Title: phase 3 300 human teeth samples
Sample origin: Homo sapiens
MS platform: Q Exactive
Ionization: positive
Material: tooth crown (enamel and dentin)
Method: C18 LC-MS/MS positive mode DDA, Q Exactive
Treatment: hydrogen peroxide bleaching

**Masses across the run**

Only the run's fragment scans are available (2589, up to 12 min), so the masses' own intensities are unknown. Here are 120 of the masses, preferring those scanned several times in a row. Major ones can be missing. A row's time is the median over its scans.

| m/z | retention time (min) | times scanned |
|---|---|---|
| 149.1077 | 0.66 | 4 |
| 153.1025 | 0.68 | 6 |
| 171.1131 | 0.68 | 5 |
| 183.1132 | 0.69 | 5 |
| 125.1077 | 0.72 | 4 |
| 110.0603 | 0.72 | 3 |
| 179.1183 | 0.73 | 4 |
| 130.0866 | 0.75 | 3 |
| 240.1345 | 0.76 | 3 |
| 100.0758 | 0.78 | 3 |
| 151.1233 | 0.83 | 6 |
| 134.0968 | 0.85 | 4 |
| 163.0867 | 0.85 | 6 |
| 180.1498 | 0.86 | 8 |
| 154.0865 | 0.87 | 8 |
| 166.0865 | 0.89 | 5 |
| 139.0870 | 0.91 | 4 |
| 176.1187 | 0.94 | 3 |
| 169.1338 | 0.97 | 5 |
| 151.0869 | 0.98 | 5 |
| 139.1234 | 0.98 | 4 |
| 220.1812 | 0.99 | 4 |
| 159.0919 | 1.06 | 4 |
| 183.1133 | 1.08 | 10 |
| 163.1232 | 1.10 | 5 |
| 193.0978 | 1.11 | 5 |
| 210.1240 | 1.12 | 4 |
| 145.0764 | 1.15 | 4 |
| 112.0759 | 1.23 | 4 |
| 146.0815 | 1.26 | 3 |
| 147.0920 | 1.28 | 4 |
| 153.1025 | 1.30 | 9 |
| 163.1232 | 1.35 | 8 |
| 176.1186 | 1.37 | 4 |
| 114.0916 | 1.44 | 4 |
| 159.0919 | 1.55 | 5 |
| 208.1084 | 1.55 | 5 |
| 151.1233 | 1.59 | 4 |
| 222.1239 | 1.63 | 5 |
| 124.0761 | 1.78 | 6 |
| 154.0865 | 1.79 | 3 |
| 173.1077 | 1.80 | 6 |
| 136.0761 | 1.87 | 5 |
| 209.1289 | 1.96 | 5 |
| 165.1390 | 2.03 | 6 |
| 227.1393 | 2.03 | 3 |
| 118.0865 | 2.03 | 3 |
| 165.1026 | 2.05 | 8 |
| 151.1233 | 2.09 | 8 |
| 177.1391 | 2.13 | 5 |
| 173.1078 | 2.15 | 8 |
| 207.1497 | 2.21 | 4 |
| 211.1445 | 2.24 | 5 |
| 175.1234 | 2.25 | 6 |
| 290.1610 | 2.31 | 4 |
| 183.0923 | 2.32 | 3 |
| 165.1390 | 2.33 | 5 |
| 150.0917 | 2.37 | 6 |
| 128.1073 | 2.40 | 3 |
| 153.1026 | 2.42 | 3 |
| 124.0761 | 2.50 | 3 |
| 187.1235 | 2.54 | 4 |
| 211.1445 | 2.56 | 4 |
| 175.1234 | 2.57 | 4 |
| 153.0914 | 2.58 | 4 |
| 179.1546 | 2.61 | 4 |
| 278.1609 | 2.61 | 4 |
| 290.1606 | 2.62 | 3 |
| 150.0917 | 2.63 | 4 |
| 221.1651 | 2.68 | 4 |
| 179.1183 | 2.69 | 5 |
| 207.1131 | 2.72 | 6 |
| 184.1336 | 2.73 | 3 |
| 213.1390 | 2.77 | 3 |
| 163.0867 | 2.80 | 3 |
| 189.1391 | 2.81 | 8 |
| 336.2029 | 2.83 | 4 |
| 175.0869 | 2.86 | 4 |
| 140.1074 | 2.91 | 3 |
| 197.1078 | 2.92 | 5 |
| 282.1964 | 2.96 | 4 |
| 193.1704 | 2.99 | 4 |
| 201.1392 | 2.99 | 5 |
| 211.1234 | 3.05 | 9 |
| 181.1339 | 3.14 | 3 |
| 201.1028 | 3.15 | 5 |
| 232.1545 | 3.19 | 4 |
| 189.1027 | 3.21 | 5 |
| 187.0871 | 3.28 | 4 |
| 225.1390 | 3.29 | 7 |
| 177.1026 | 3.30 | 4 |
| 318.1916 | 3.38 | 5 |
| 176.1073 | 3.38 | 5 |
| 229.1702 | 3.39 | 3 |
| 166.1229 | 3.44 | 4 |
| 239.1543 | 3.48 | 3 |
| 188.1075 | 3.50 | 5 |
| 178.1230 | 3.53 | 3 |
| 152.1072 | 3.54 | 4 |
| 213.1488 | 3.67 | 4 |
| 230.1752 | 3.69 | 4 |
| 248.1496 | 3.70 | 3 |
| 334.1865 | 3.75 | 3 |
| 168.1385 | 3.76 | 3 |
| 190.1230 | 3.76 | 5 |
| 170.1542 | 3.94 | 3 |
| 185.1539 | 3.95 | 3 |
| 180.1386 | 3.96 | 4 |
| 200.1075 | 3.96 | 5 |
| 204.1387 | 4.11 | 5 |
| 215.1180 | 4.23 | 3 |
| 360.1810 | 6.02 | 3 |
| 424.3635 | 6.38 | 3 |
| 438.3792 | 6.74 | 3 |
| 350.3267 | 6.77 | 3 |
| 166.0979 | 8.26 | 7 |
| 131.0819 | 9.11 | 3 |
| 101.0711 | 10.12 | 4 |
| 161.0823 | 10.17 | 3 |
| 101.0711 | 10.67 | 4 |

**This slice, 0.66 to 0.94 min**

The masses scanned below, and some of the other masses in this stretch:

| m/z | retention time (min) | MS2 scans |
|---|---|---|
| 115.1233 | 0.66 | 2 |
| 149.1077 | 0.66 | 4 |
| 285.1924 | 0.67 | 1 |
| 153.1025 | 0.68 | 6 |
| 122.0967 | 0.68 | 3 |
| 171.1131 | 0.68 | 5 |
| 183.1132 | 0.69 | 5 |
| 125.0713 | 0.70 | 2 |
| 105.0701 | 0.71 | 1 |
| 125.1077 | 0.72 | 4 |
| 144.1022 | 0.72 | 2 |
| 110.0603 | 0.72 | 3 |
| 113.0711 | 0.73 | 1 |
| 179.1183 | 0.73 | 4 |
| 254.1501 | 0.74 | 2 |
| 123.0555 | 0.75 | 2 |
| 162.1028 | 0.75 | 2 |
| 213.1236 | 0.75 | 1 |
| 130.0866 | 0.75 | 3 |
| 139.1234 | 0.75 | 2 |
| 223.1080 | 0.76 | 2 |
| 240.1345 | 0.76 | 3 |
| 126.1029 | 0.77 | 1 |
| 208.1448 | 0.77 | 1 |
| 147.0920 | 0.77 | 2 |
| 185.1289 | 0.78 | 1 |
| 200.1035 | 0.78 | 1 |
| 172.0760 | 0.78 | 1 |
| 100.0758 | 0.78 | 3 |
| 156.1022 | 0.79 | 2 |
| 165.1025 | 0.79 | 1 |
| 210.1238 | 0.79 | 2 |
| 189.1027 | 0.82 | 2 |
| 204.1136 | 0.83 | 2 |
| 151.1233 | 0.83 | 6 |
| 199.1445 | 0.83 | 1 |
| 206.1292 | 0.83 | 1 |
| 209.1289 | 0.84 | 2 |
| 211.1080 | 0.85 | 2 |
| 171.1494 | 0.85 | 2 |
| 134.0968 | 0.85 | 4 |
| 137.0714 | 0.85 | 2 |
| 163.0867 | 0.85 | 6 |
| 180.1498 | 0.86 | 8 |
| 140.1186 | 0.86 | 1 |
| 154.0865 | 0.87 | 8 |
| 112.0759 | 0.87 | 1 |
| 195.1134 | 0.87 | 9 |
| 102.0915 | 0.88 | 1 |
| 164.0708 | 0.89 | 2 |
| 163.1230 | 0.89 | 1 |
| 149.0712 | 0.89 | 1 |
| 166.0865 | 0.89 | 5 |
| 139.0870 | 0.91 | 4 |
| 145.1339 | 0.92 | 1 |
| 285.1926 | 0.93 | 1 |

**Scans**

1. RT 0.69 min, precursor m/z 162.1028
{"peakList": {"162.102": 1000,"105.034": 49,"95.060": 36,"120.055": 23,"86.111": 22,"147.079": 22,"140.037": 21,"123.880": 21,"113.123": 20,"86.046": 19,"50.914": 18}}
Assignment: Ion formula C9H12N3+; adduct and structure open. This scan alone may not settle the call.

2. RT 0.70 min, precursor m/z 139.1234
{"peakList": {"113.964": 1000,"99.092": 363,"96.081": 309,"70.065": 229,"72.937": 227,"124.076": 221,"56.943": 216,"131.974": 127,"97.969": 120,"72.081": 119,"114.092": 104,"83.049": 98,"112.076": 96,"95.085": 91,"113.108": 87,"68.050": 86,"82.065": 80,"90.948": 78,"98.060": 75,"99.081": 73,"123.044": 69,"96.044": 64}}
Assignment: Ion formula C8H15N2+; adduct and structure open. This scan alone may not settle the call. Some main peaks are unassigned, so the spectrum may be mixed.

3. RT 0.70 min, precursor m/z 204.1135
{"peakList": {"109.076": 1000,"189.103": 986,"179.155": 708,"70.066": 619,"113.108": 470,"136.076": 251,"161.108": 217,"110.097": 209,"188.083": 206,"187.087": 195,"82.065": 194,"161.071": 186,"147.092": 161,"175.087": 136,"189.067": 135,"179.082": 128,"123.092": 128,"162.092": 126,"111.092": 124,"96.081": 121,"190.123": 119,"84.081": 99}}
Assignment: Ion formula C11H14N3O+; adduct and structure open. This ion alone may not settle the call. Confidence 0.94.
Annotated peaks:
- 188.083 C10H10N3O+ (CH4 lost)
- 187.087 C11H11N2O+ (NH3 lost)
- 175.087 C10H11N2O+ (CH3N lost)
- 162.092 C10H12NO+ (CH2N2 lost)
- 161.108 C10H13N2+ (HNCO lost)
- 161.071 C9H9N2O+ (C2H5N lost)
- 147.092 C9H11N2+ (C2H3NO lost)
- 136.076 C8H10NO+ (C3H4N2 lost)
- 123.092 C7H11N2+ (C4H3NO lost)
- 111.092 C6H11N2+ (C5H3NO lost)
- 110.097 C7H12N+ (C4H2N2O lost)
- 109.076 C6H9N2+ (C5H5NO lost)
- 96.081 C6H10N+
- 84.081 C5H10N+
- 82.065 C5H8N+
- 70.066 C4H8N+

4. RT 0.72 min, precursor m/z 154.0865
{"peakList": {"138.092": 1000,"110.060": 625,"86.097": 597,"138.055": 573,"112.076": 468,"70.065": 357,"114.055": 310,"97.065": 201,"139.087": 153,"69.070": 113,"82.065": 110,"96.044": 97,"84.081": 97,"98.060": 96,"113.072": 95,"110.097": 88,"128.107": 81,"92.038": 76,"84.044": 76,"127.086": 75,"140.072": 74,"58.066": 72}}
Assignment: Tentative composition C8H12NO2+. Confidence 0.89.
Annotated peaks:
- 140.072 C7H10NO2+ (CH2 lost)
- 138.055 C7H8NO2+ (CH4 lost)
- 114.055 C5H8NO2+ (C3H4 lost)
- 112.076 C6H10NO+ (C2H2O lost)
- 110.097 C7H12N+ (CO2 lost)
- 110.060 C6H8NO+ (C2H4O lost)
- 98.060 C5H8NO+ (C3H4O lost)
- 97.065 C6H9O+ (C2H3NO lost)
- 96.044 C5H6NO+ (C3H6O lost)
- 84.081 C5H10N+ (C3H2O2 lost)
- 84.044 C4H6NO+ (C4H6O lost)
- 82.065 C5H8N+ (C3H4O2 lost)
- 70.065 C4H8N+ (C4H4O2 lost)
- 69.070 C5H9+ (C3H3NO2 lost)
- 58.066 C3H8N+ (C5H4O2 lost)

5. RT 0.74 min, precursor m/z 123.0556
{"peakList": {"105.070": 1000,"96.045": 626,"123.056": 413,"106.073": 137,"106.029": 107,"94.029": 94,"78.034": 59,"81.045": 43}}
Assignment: C6H7N2O+; most likely C6H6N2O as [M+H]+. No structure assigned.

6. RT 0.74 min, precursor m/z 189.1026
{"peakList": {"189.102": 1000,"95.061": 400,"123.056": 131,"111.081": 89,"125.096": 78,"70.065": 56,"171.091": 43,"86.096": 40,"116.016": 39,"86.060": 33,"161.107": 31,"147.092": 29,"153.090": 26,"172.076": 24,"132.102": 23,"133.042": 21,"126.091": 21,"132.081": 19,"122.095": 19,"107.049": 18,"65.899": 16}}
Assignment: Tentative composition C11H13N2O+. Confidence 0.55.
Annotated peaks:
- 189.102 C11H13N2O+ precursor
- 172.076 C11H10NO+ (NH3 lost)
- 161.107 C10H13N2+ (CO lost)
- 147.092 C9H11N2+ (C2H2O lost)
- 132.081 C9H10N+ (C2H3NO lost)
- 123.056 C6H7N2O+ (C5H6 lost)
- 111.081 C7H11O+ (C4H2N2 lost)
- 107.049 C7H7O+ (C4H6N2 lost)
- 95.061 C5H7N2+ (C6H6O lost)
- 86.060 C4H8NO+
- 70.065 C4H8N+

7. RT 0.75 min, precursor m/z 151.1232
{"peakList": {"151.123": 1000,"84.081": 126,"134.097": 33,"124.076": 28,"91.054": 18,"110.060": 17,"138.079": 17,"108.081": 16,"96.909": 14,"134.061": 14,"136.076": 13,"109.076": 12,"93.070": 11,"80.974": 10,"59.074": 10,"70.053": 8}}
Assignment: Ion formula C9H15N2+; adduct and structure open. Confidence 0.99.
Annotated peaks:
- 151.123 C9H15N2+ precursor
- 134.097 C9H12N+ (NH3 lost)
- 109.076 C6H9N2+ (C3H6 lost)
- 108.081 C7H10N+ (C2H5N lost)
- 93.070 C7H9+ (C2H6N2 lost)
- 91.054 C7H7+ (C2H8N2 lost)
- 84.081 C5H10N+ (C4H5N lost)
Possible structures for C9H15N2 [M]+ (probability):
- trimethyl(pyridin-2-ylmethyl)azanium, C[N+](C)(C)Cc1ccccn1: 14%
- other: 86%

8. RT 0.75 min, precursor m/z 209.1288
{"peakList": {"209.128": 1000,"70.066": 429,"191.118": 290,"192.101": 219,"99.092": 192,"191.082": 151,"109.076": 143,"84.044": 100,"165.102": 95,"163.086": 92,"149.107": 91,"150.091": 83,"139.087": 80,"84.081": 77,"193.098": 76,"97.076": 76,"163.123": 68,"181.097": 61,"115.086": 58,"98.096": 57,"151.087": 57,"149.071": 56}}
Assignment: Ion formula C11H17N2O2+; adduct and structure open. Confidence 0.91.
Annotated peaks:
- 209.128 C11H17N2O2+ precursor
- 193.098 C10H13N2O2+ (CH4 lost)
- 192.101 C11H14NO2+ (NH3 lost)
- 191.118 C11H15N2O+ (H2O lost)
- 181.097 C9H13N2O2+ (C2H4 lost)
- 165.102 C9H13N2O+ (C2H4O lost)
- 163.123 C10H15N2+ (CH2O2 lost)
- 163.086 C9H11N2O+ (C2H6O lost)
- 151.087 C8H11N2O+ (C3H6O lost)
- 150.091 C9H12NO+ (C2H5NO lost)
- 149.107 C9H13N2+ (C2H4O2 lost)
- 149.071 C8H9N2O+ (C3H8O lost)
- 139.087 C7H11N2O+ (C4H6O lost)
- 115.086 C5H11N2O+ (C6H6O lost)
- 109.076 C6H9N2+
- 99.092 C5H11N2+
- 98.096 C6H12N+
- 97.076 C5H9N2+
- 84.081 C5H10N+
- 84.044 C4H6NO+
- 70.066 C4H8N+

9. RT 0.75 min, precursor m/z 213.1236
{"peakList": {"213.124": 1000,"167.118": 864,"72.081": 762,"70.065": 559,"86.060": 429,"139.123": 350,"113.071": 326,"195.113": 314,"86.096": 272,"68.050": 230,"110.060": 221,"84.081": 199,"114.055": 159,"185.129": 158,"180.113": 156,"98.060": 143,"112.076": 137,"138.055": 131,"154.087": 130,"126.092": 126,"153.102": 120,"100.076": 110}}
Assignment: C10H17N2O3+; most likely C10H16N2O3 as [M+H]+. No structure assigned. Confidence 0.95. Class: Carboxylic acids and derivatives.
Annotated peaks:
- 213.124 C10H17N2O3+ precursor
- 195.113 C10H15N2O2+ (H2O lost)
- 185.129 C9H17N2O2+ (CO lost)
- 167.118 C9H15N2O+ (CH2O2 lost)
- 154.087 C8H12NO2+ (C2H5NO lost)
- 153.102 C8H13N2O+ (C2H4O2 lost)
- 139.123 C8H15N2+ (C2H2O3 lost)
- 138.055 C7H8NO2+ (C3H9NO lost)
- 126.092 C7H12NO+ (C3H5NO2 lost)
- 114.055 C5H8NO2+ (C5H9NO lost)
- 113.071 C5H9N2O+
- 112.076 C6H10NO+
- 110.060 C6H8NO+
- 100.076 C5H10NO+
- 98.060 C5H8NO+
- 86.096 C5H12N+
- 86.060 C4H8NO+
- 84.081 C5H10N+
- 72.081 C4H10N+
- 70.065 C4H8N+
- 68.050 C4H6N+

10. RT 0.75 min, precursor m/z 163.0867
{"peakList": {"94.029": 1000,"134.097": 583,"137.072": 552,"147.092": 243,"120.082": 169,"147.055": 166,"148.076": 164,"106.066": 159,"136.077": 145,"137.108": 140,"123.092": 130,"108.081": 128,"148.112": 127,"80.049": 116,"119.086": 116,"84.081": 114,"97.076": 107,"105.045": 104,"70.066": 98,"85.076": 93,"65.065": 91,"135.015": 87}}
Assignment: Ion formula C9H11N2O+; adduct and structure open. Confidence 0.97.
Annotated peaks:
- 147.055 C8H7N2O+ (CH4 lost)
- 137.072 C7H9N2O+ (C2H2 lost)
- 136.077 C8H10NO+ (HCN lost)
- 120.082 C8H10N+ (HNCO lost)
- 108.081 C7H10N+ (C2HNO lost)
- 106.066 C7H8N+ (C2H3NO lost)
- 105.045 C6H5N2+ (C3H6O lost)
- 97.076 C5H9N2+ (C4H2O lost)
- 94.029 C5H4NO+ (C4H7N lost)
- 80.049 C5H6N+ (C4H5NO lost)
- 70.066 C4H8N+ (C5H3NO lost)

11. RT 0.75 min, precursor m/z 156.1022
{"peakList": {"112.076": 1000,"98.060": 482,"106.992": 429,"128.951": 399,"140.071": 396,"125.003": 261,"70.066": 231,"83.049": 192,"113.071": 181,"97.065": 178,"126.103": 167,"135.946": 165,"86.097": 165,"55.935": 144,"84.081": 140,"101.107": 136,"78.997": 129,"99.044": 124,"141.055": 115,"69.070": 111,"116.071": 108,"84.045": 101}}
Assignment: Ion formula C8H14NO2+; adduct and structure open. Confidence 1.00.
Annotated peaks:
- 140.071 C7H10NO2+ (CH4 lost)
- 116.071 C5H10NO2+ (C3H4 lost)
- 112.076 C6H10NO+ (C2H4O lost)
- 99.044 C5H7O2+ (C3H7N lost)
- 98.060 C5H8NO+ (C3H6O lost)
- 97.065 C6H9O+ (C2H5NO lost)
- 86.097 C5H12N+ (C3H2O2 lost)
- 84.081 C5H10N+ (C3H4O2 lost)
- 84.045 C4H6NO+ (C4H8O lost)
- 83.049 C5H7O+ (C3H7NO lost)
- 70.066 C4H8N+ (C4H6O2 lost)
- 69.070 C5H9+ (C3H5NO2 lost)

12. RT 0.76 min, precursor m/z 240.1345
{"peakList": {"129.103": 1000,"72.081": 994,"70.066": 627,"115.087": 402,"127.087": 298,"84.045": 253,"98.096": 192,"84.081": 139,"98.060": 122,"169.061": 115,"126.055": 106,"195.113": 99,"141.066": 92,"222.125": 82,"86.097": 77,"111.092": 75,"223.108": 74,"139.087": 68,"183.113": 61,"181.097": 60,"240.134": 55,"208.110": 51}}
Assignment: C11H18N3O3+; most likely C11H17N3O3 as [M+H]+. No structure assigned. Confidence 0.76.
Annotated peaks:
- 240.134 C11H18N3O3+ precursor
- 223.108 C11H15N2O3+ (NH3 lost)
- 222.125 C11H16N3O2+ (H2O lost)
- 195.113 C10H15N2O2+ (CH3NO lost)
- 183.113 C9H15N2O2+ (C2H3NO lost)
- 181.097 C9H13N2O2+ (C2H5NO lost)
- 169.061 C7H9N2O3+ (C4H9N lost)
- 141.066 C6H9N2O2+ (C5H9NO lost)
- 139.087 C7H11N2O+
- 129.103 C6H13N2O+
- 127.087 C6H11N2O+
- 126.055 C6H8NO2+
- 115.087 C5H11N2O+
- 111.092 C6H11N2+
- 98.096 C6H12N+
- 98.060 C5H8NO+
- 86.097 C5H12N+
- 84.081 C5H10N+
- 84.045 C4H6NO+
- 72.081 C4H10N+
- 70.066 C4H8N+
Possible structures for C11H17N3O3 [M+H]+ (probability):
- O=C1CCC(C(=O)NCC(=O)N2CCCC2)N1: 21%
- other: 79%

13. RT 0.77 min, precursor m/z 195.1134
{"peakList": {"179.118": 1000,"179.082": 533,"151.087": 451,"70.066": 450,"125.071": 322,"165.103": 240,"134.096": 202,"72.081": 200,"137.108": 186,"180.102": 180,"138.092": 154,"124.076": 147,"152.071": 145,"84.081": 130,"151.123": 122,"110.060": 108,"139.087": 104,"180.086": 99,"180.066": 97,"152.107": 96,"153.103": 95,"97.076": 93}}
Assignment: Tentative composition C10H15N2O2+. Confidence 0.78.
Annotated peaks:
- 179.082 C9H11N2O2+ (CH4 lost)
- 165.103 C9H13N2O+ (CH2O lost)
- 153.103 C8H13N2O+ (C2H2O lost)
- 152.107 C9H14NO+ (HNCO lost)
- 152.071 C8H10NO2+ (C2H5N lost)
- 151.123 C9H15N2+ (CO2 lost)
- 151.087 C8H11N2O+ (C2H4O lost)
- 139.087 C7H11N2O+ (C3H4O lost)
- 138.092 C8H12NO+ (C2H3NO lost)
- 137.108 C8H13N2+ (C2H2O2 lost)
- 134.096 C9H12N+ (CH3NO2 lost)
- 125.071 C6H9N2O+ (C4H6O lost)
- 124.076 C7H10NO+ (C3H5NO lost)
- 110.060 C6H8NO+ (C4H7NO lost)
- 97.076 C5H9N2+ (C5H6O2 lost)
- 84.081 C5H10N+
- 72.081 C4H10N+
- 70.066 C4H8N+

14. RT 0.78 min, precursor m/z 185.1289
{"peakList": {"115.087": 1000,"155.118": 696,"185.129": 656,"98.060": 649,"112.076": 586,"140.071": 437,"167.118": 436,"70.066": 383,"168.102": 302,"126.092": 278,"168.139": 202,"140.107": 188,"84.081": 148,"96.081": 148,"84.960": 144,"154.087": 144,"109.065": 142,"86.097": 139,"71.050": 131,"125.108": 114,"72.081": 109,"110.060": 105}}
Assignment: Ion formula C9H17N2O2+; adduct and structure open. Confidence 0.99.
Annotated peaks:
- 185.129 C9H17N2O2+ precursor
- 168.102 C9H14NO2+ (NH3 lost)
- 167.118 C9H15N2O+ (H2O lost)
- 155.118 C8H15N2O+ (CH2O lost)
- 154.087 C8H12NO2+ (CH5N lost)
- 140.107 C8H14NO+ (CH3NO lost)
- 140.071 C7H10NO2+ (C2H7N lost)
- 126.092 C7H12NO+ (C2H5NO lost)
- 125.108 C7H13N2+ (C2H4O2 lost)
- 115.087 C5H11N2O+ (C4H6O lost)
- 112.076 C6H10NO+ (C3H7NO lost)
- 110.060 C6H8NO+ (C3H9NO lost)
- 109.065 C7H9O+ (C2H8N2O lost)
- 98.060 C5H8NO+ (C4H9NO lost)
- 96.081 C6H10N+ (C3H7NO2 lost)
- 86.097 C5H12N+ (C4H5NO2 lost)
- 84.081 C5H10N+
- 72.081 C4H10N+
- 71.050 C4H7O+
- 70.066 C4H8N+

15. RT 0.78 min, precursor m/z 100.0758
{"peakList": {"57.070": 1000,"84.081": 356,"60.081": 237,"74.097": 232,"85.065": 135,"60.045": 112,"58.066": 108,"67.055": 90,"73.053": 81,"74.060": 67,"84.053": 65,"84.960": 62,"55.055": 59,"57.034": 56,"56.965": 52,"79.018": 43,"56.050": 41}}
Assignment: Ion formula C5H10NO+; adduct and structure open. Confidence 0.99.
Annotated peaks:
- 74.060 C3H8NO+ (C2H2 lost)
- 60.045 C2H6NO+ (C3H4 lost)
- 58.066 C3H8N+ (C2H2O lost)
- 57.070 C4H9+ (HNCO lost)
- 57.034 C3H5O+ (C2H5N lost)
- 56.050 C3H6N+ (C2H4O lost)
- 55.055 C4H7+ (CH3NO lost)
Possible structures (probability):
- Butyl isocyanate, CCCCN=C=O as [M+H]+: 15%
- Cyclopentenone, O=C1C=CCC1 as [M+NH4]+: 4%
- other: 81%

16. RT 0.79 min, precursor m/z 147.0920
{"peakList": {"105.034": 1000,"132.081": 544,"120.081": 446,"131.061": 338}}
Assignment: Tentative composition C9H11N2+. This scan alone may not settle the call.

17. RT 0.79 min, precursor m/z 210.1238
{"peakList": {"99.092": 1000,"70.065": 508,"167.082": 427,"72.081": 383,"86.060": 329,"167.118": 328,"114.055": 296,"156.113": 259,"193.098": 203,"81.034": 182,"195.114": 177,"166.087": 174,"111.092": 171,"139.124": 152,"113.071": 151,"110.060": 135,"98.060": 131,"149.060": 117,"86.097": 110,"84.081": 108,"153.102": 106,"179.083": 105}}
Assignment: Tentative composition C10H16N3O2+. Confidence 0.67.
Annotated peaks:
- 193.098 C10H13N2O2+ (NH3 lost)
- 179.083 C9H11N2O2+ (CH5N lost)
- 167.118 C9H15N2O+ (HNCO lost)
- 167.082 C8H11N2O2+ (C2H5N lost)
- 166.087 C9H12NO2+ (CH4N2 lost)
- 156.113 C7H14N3O+ (C3H2O lost)
- 153.102 C8H13N2O+ (C2H3NO lost)
- 149.060 C9H9O2+ (CH7N3 lost)
- 139.124 C8H15N2+ (C2HNO2 lost)
- 114.055 C5H8NO2+ (C5H8N2 lost)
- 113.071 C5H9N2O+ (C5H7NO lost)
- 111.092 C6H11N2+ (C4H5NO2 lost)
- 110.060 C6H8NO+
- 99.092 C5H11N2+
- 98.060 C5H8NO+
- 86.097 C5H12N+
- 86.060 C4H8NO+
- 84.081 C5H10N+
- 81.034 C5H5O+
- 72.081 C4H10N+
- 70.065 C4H8N+

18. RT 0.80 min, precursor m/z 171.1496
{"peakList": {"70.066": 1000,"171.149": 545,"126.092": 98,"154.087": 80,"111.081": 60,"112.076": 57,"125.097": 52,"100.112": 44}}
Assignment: C9H19N2O+; most likely C9H18N2O as [M+H]+. No structure assigned. Confidence 0.81. Class: Carboxylic acids and derivatives.
Annotated peaks:
- 171.149 C9H19N2O+ precursor
- 126.092 C7H12NO+ (C2H7N lost)
- 125.097 C8H13O+ (CH6N2 lost)
- 112.076 C6H10NO+ (C3H9N lost)
- 111.081 C7H11O+ (C2H8N2 lost)
- 100.112 C6H14N+ (C3H5NO lost)
- 70.066 C4H8N+

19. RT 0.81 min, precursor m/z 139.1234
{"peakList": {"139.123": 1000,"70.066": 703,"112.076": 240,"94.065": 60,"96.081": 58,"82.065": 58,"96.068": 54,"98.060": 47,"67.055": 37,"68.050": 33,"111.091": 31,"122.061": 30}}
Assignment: Tentative composition C8H15N2+. Confidence 0.77.
Annotated peaks:
- 139.123 C8H15N2+ precursor
- 111.091 C6H11N2+ (C2H4 lost)
- 96.081 C6H10N+ (C2H5N lost)
- 94.065 C6H8N+ (C2H7N lost)
- 82.065 C5H8N+ (C3H7N lost)
- 70.066 C4H8N+ (C4H7N lost)
- 68.050 C4H6N+ (C4H9N lost)
- 67.055 C5H7+ (C3H8N2 lost)

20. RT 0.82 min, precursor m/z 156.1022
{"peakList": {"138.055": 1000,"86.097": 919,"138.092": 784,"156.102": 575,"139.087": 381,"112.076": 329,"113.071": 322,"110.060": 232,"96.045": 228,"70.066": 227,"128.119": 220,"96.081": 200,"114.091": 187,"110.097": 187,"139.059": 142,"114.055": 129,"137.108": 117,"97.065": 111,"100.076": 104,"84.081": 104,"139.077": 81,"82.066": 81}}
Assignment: Ion formula C8H14NO2+; adduct and structure open. Confidence 1.00.
Annotated peaks:
- 156.102 C8H14NO2+ precursor
- 139.077 C8H11O2+ (NH3 lost)
- 138.092 C8H12NO+ (H2O lost)
- 114.091 C6H12NO+ (C2H2O lost)
- 114.055 C5H8NO2+ (C3H6 lost)
- 112.076 C6H10NO+ (C2H4O lost)
- 110.097 C7H12N+ (CH2O2 lost)
- 110.060 C6H8NO+ (C2H6O lost)
- 100.076 C5H10NO+ (C3H4O lost)
- 97.065 C6H9O+ (C2H5NO lost)
- 96.081 C6H10N+ (C2H4O2 lost)
- 96.045 C5H6NO+ (C3H8O lost)
- 86.097 C5H12N+ (C3H2O2 lost)
- 84.081 C5H10N+ (C3H4O2 lost)
- 82.066 C5H8N+ (C3H6O2 lost)
- 70.066 C4H8N+ (C4H6O2 lost)

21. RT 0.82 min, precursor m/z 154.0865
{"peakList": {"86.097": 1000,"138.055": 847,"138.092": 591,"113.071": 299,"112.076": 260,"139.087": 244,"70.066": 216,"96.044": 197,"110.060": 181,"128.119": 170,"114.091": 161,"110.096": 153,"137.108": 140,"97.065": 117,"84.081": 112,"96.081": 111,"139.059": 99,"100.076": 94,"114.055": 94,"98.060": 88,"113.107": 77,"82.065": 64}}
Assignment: Ion formula C8H12NO2+; adduct and structure open. Confidence 0.95.
Annotated peaks:
- 138.055 C7H8NO2+ (CH4 lost)
- 114.055 C5H8NO2+ (C3H4 lost)
- 112.076 C6H10NO+ (C2H2O lost)
- 110.096 C7H12N+ (CO2 lost)
- 110.060 C6H8NO+ (C2H4O lost)
- 100.076 C5H10NO+ (C3H2O lost)
- 98.060 C5H8NO+ (C3H4O lost)
- 97.065 C6H9O+ (C2H3NO lost)
- 96.081 C6H10N+ (C2H2O2 lost)
- 96.044 C5H6NO+ (C3H6O lost)
- 84.081 C5H10N+ (C3H2O2 lost)
- 82.065 C5H8N+ (C3H4O2 lost)
- 70.066 C4H8N+ (C4H4O2 lost)

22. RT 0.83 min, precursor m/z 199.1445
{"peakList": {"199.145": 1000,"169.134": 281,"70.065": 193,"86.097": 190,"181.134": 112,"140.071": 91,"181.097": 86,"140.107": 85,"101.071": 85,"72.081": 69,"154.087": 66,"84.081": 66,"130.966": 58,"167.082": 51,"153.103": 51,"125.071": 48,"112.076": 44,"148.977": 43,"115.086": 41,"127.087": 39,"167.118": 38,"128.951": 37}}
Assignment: Tentative composition C10H19N2O2+. Confidence 0.88.
Annotated peaks:
- 199.145 C10H19N2O2+ precursor
- 181.134 C10H17N2O+ (H2O lost)
- 169.134 C9H17N2O+ (CH2O lost)
- 167.118 C9H15N2O+ (CH4O lost)
- 154.087 C8H12NO2+ (C2H7N lost)
- 153.103 C8H13N2O+ (C2H6O lost)
- 140.107 C8H14NO+ (C2H5NO lost)
- 140.071 C7H10NO2+ (C3H9N lost)
- 127.087 C6H11N2O+ (C4H8O lost)
- 125.071 C6H9N2O+ (C4H10O lost)
- 115.086 C5H11N2O+ (C5H8O lost)
- 112.076 C6H10NO+ (C4H9NO lost)
- 101.071 C4H9N2O+ (C6H10O lost)
- 86.097 C5H12N+
- 84.081 C5H10N+
- 72.081 C4H10N+
- 70.065 C4H8N+

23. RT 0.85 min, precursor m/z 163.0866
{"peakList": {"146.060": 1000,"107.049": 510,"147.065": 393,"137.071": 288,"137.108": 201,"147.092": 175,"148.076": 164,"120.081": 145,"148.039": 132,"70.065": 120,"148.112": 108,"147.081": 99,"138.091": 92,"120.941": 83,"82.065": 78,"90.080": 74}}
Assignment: C9H11N2O+; most likely C9H10N2O as [M+H]+. No structure assigned. Confidence 0.87.
Annotated peaks:
- 146.060 C9H8NO+ (NH3 lost)
- 137.071 C7H9N2O+ (C2H2 lost)
- 120.081 C8H10N+ (HNCO lost)
- 107.049 C7H7O+ (C2H4N2 lost)
- 82.065 C5H8N+ (C4H3NO lost)
- 70.065 C4H8N+ (C5H3NO lost)
Possible structures for C9H10N2O [M+H]+ (probability):
- chromene-2,2-diamine, NC1(N)C=Cc2ccccc2O1: 4%
- 1-amino-2H-quinolin-8-ol, NN1CC=Cc2cccc(O)c21: 4%
- 1-amino-2H-quinolin-7-ol, NN1CC=Cc2ccc(O)cc21: 3%
- other: 89%

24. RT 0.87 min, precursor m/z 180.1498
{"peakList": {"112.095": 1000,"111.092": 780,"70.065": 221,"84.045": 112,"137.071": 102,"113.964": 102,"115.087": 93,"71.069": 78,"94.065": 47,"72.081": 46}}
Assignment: Ion formula C10H18N3+; adduct and structure open. This scan alone may not settle the call. Some main peaks are unassigned, so the spectrum may be mixed.

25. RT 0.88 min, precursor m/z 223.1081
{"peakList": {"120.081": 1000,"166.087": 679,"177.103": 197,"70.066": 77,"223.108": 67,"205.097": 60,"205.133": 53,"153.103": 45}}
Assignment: Appears at about the same time as scan 12, and the two masses fit one molecule, C11H17N3O3, as [M+H]+ there and [M+H-NH3]+ here. Without that clue: Level 3: C11H14N2O3 | [M+H]+ | Glycyl-L-phenylalanine or isomer | NCC(=O)NC(Cc1ccccc1)C(=O)O. Belongs to Organic acids and derivatives > Carboxylic acids and derivatives.
Annotated peaks:
- 223.108 C11H15N2O3+ precursor
- 205.097 C11H13N2O2+ (H2O lost)
- 177.103 C10H13N2O+ (CH2O2 lost)
- 166.087 C9H12NO2+ (C2H3NO lost)
- 120.081 C8H10N+

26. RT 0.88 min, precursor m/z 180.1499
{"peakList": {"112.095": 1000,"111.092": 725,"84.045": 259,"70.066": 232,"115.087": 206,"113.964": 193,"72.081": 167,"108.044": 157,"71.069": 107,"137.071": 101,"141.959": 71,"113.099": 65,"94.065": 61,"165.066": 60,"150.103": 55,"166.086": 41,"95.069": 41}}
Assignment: Ion formula C10H18N3+; adduct and structure open. This scan alone may not settle the call. Some main peaks are unassigned, so the spectrum may be mixed.

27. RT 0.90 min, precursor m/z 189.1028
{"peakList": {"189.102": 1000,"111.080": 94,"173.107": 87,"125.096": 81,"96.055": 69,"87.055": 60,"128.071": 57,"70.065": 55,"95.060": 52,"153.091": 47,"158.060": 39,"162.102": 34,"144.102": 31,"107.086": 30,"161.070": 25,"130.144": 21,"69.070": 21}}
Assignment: Tentative composition C11H13N2O+. This scan alone may not settle the call.

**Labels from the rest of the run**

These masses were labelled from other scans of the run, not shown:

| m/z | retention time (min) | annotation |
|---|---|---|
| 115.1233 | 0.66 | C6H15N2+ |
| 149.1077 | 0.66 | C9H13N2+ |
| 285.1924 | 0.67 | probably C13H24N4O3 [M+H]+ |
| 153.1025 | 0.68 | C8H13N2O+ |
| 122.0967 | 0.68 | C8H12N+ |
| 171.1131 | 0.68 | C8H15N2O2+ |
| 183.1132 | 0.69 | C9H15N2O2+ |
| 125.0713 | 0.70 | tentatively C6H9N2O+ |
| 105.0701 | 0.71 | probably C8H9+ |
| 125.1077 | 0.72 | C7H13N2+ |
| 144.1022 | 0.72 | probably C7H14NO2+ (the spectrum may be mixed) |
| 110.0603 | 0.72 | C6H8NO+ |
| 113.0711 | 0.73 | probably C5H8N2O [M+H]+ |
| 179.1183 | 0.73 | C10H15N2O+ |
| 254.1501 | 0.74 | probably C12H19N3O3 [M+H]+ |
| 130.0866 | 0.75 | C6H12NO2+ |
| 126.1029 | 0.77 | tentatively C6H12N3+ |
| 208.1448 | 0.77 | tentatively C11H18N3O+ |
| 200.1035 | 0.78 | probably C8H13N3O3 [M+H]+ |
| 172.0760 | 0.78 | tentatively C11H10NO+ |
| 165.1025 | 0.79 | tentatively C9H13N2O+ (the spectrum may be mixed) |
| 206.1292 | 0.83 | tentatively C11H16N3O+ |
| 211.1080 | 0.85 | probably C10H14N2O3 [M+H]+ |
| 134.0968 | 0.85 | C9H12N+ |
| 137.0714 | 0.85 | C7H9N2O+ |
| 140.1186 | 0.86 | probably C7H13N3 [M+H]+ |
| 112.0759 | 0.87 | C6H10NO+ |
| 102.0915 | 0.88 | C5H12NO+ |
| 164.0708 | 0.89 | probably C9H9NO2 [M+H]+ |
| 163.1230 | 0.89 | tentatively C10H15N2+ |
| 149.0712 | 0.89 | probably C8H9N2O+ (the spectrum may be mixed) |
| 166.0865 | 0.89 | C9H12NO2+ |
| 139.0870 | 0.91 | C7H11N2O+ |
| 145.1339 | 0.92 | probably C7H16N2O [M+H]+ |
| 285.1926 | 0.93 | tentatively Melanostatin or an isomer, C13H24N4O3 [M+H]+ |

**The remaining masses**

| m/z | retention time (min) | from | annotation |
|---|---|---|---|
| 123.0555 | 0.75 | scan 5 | probably C6H6N2O [M+H]+ |
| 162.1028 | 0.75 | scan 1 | probably C9H12N3+ |
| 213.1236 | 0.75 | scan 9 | probably C10H16N2O3 [M+H]+ |
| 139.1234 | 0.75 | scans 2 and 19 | probably C8H15N2+ (the spectrum may be mixed) |
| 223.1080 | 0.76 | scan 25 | tentatively Glycyl-L-phenylalanine or an isomer, C11H14N2O3 [M+H]+ |
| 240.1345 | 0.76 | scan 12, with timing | probably [M+NH4]+ of the molecule that gives 223.1080 (tentatively Glycyl-L-phenylalanine or an isomer) |
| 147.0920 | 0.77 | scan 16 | tentatively C9H11N2+ |
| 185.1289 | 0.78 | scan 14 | C9H17N2O2+ |
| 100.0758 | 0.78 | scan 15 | C5H10NO+ |
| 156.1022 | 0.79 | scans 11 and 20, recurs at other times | C8H14NO2+ (perhaps background, or a peak's tail) |
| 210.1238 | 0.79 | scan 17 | tentatively C10H16N3O2+ |
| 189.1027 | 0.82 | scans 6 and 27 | tentatively C11H13N2O+ |
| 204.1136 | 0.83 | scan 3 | probably C11H14N3O+ |
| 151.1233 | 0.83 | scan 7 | C9H15N2+ |
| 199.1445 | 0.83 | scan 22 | tentatively C10H19N2O2+ |
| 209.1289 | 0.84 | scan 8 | C11H17N2O2+ |
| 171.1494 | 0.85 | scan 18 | probably C9H18N2O [M+H]+ |
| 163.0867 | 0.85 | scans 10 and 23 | probably C9H10N2O [M+H]+ |
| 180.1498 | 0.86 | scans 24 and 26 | probably C10H18N3+ (the spectrum may be mixed) |
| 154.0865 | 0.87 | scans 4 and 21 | tentatively C8H12NO2+ |
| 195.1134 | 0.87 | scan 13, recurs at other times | tentatively C10H15N2O2+ (perhaps background, or a peak's tail) |

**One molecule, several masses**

- At 0.76 min, 2 masses probably come from one molecule, tentatively Glycyl-L-phenylalanine or an isomer (C11H14N2O3): 223.1080 [M+H]+ and 240.1345 [M+NH4]+.